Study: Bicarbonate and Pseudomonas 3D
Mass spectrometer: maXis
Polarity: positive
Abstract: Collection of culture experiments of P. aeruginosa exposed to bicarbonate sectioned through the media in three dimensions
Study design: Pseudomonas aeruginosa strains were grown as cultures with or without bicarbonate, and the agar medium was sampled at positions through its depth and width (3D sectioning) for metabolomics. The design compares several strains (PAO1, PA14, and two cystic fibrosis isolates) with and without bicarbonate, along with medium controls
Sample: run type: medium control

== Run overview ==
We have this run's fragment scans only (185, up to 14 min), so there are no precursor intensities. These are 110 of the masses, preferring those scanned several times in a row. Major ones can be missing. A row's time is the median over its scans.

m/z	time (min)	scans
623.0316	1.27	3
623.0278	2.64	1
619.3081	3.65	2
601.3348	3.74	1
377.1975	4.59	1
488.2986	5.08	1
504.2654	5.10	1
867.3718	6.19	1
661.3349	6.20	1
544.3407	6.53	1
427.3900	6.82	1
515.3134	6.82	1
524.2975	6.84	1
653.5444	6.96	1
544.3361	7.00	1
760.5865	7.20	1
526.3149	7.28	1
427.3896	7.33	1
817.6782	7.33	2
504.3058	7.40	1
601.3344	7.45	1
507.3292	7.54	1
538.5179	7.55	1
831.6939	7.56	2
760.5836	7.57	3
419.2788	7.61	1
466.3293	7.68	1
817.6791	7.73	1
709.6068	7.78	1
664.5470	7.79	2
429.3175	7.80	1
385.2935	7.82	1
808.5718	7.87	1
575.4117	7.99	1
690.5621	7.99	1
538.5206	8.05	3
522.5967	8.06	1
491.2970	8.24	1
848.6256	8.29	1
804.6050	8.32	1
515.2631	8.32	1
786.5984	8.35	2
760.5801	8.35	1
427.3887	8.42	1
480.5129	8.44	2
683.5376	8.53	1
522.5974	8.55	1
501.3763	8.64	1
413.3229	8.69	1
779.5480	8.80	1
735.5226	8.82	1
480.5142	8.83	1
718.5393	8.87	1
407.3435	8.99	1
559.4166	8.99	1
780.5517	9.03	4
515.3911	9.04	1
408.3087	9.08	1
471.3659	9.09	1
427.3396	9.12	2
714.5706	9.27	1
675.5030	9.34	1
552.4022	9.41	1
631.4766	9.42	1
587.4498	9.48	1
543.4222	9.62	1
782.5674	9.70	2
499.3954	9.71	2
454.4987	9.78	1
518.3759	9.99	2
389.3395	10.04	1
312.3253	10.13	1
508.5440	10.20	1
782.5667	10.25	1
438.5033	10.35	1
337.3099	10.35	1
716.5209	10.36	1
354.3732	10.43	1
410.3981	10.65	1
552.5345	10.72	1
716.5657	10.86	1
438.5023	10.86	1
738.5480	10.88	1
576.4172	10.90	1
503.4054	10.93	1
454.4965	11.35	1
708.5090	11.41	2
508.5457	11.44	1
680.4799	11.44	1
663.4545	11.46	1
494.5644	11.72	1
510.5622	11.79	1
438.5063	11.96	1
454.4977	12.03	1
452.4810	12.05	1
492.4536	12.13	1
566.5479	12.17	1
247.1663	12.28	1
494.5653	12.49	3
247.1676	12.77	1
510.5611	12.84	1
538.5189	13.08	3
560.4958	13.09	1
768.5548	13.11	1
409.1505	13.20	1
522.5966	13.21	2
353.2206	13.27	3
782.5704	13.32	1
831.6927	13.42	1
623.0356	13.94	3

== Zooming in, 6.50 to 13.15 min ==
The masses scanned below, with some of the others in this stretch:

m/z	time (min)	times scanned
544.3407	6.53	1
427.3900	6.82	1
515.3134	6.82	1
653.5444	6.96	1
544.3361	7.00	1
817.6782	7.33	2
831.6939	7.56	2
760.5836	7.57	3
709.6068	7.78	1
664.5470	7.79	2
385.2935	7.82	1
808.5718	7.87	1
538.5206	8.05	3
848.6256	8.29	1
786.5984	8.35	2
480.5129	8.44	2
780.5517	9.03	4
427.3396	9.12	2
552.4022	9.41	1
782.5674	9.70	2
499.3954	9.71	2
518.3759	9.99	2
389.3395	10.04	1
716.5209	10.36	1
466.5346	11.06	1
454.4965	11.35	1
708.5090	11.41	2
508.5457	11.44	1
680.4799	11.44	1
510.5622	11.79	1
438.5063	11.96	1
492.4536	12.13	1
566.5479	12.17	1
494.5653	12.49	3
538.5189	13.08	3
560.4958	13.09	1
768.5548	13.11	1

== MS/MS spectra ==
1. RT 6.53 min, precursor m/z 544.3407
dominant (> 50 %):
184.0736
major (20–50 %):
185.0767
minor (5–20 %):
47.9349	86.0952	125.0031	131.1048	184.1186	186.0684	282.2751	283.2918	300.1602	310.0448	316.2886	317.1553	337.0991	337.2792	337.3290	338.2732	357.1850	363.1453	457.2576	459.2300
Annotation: Lipid: LPC 20:4 (C28H50NO7P, [M+H]+).
Fragment ions: 184.0736 = C5H15NO4P+ | 86.0952 = C5H12N+

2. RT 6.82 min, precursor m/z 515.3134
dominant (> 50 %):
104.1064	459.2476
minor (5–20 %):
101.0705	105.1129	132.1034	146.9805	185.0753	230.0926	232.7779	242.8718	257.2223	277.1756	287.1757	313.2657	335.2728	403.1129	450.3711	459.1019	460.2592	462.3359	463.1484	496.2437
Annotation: Mass differences fit C4H8 to 459.2476. Low-mass fragments fit 105.1129 C3H13N4+, 104.1064 C5H14NO+, 101.0705 C4H9N2O+. Often a marker: 104.1064 (choline); isomers are possible.

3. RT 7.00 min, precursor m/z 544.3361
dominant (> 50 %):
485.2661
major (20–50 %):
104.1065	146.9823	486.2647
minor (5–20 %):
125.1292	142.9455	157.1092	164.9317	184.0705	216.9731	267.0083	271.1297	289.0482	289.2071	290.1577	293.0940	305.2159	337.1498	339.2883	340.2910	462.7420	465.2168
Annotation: Ion formula probably C26H52NNaO7P+. (p = 0.57).
Fragment ions: 485.2661 = C23H43NaO7P+ (loss of C3H9N) | 146.9823 = C2H5NaO4P+ | 104.1065 = C5H14NO+

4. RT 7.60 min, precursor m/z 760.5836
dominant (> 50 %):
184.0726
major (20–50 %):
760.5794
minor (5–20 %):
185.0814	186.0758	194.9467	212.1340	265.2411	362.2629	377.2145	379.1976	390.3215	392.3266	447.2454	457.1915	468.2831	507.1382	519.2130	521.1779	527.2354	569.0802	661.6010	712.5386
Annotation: Ion formula C42H83NO8P+; adduct and structure open. (p = 0.95). Likely class: Glycerophospholipids.
Fragment ions: 760.5794 = C42H83NO8P+ (precursor) | 392.3266 = C21H47NO3P+ | 390.3215 = C21H44NO5+ | 185.0814 = C9H13O4+ | 184.0726 = C5H15NO4P+

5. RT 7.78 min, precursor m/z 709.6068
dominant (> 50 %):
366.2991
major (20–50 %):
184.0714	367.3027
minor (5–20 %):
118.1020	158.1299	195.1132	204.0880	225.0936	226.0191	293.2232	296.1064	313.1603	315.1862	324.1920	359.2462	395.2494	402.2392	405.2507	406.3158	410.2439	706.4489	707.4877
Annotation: Ion formula probably C40H82N2NaO6+. This ion alone may not settle the call. (p = 0.70).
Fragment ions: 406.3158 = C21H44NO6+

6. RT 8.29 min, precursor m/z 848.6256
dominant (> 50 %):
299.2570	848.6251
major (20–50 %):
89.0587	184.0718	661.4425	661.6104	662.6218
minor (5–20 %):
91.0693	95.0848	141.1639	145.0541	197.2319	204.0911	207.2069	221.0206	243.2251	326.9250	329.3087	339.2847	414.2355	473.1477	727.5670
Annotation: Low-mass fragments fit 141.1639 C10H21+, 89.0587 C4H9O2+. Often a marker: 89.0587 (polyethylene glycol unit); isomers are possible.

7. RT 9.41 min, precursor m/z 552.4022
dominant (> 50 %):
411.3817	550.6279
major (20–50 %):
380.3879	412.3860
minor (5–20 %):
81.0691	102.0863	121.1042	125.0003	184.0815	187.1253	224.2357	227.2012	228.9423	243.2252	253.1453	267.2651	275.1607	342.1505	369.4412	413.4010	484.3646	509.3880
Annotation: lysophosphatidylethanolamine; LPE 23:0; C28H58NO7P; [M+H]+.
Fragment ions: 413.4010 = C26H53O3+ (loss of C2H6NO4P) | 411.3817 = C26H51O3+ (loss of C2H8NO4P) | 380.3879 = C25H50NO+ (loss of C3H9O6P) | 227.2012 = C14H27O2+ | 224.2357 = C15H30N+ | 81.0691 = C6H9+

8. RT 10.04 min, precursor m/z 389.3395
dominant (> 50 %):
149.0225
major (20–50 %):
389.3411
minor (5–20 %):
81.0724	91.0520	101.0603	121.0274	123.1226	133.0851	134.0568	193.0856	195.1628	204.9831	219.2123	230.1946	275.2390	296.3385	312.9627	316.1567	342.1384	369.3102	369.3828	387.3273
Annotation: Low-mass fragments fit 101.0603 C5H9O2+.

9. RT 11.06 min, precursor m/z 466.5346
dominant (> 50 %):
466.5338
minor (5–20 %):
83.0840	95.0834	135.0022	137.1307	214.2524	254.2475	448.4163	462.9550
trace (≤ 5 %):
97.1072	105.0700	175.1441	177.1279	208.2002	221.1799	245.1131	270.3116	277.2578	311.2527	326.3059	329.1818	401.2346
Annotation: Ion formula probably C32H68N+.

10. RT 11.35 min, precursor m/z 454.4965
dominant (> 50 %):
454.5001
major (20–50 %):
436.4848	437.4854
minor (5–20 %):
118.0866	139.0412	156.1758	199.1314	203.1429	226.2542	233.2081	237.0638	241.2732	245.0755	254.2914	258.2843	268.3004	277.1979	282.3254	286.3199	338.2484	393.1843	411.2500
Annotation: Ion formula probably C30H64NO+. This scan alone may not settle the call. Much of the strong signal is not assigned to this ion.

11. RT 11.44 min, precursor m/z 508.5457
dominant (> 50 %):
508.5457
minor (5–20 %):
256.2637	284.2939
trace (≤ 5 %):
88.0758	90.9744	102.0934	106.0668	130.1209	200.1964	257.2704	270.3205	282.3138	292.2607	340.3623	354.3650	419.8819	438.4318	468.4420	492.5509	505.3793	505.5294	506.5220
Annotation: Likely formula C34H69NO ([M+H]+, ion C34H70NO+).

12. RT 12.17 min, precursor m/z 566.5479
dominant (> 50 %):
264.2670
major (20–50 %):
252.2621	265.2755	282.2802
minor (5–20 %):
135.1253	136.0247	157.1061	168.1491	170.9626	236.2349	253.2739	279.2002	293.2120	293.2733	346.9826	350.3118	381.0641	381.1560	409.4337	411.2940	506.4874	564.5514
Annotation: Lipid: Cer 18:1;O2/18:0 (C36H71NO3, [M+H]+).
Fragment ions: 282.2802 = C18H36NO+ | 264.2670 = C18H34N+

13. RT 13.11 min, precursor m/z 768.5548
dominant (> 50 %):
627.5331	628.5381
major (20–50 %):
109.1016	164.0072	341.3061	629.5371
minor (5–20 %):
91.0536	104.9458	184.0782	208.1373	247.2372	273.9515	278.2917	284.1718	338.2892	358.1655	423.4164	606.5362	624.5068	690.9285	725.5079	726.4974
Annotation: Ion formula C43H79NO8P+; adduct and structure open. (p = 0.99). Likely class: Glycerophospholipids.
Fragment ions: 725.5079 = C41H74O8P+ (loss of C2H5N) | 628.5381 = C37H75NO4P+ (loss of C6H4O4) | 627.5331 = C41H71O4+ (loss of C2H8NO4P) | 423.4164 = C28H55O2+ | 358.1655 = C20H24NO5+ | 341.3061 = C21H41O3+ | 109.1016 = C8H13+ | 91.0536 = C7H7+

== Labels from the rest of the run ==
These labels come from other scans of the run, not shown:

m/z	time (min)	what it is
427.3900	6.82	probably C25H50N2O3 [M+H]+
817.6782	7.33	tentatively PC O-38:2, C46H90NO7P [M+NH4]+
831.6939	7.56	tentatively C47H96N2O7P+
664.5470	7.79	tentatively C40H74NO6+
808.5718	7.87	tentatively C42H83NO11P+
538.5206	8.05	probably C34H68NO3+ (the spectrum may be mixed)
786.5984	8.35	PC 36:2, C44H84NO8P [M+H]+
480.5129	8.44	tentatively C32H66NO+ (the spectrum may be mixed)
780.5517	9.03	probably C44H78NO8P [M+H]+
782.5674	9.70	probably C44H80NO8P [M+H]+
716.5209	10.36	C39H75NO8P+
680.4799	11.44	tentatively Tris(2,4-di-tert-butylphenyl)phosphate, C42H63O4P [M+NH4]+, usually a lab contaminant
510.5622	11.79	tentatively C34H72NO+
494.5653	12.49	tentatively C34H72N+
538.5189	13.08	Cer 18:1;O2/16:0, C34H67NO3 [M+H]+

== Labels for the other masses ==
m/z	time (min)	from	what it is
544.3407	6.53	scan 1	LPC 20:4, C28H50NO7P [M+H]+
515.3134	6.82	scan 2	unassigned
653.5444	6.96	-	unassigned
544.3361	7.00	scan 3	tentatively C26H52NNaO7P+
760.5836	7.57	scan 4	C42H83NO8P+
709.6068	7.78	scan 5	tentatively C40H82N2NaO6+
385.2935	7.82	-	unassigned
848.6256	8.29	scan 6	unassigned
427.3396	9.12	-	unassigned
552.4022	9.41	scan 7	LPE 23:0, C28H58NO7P [M+H]+
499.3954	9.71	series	likely a PEG-type polymer or detergent, in a series with steps of C2H4O
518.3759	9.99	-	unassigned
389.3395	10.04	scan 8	unassigned
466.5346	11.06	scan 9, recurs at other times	tentatively C32H68N+ (perhaps background, or a peak's tail)
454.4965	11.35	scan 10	tentatively C30H64NO+ (the spectrum may be mixed)
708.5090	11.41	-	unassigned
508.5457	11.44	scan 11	probably C34H69NO [M+H]+
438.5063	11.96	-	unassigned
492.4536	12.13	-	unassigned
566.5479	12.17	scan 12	Cer 18:1;O2/18:0, C36H71NO3 [M+H]+
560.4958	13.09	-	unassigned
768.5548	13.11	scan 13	C43H79NO8P+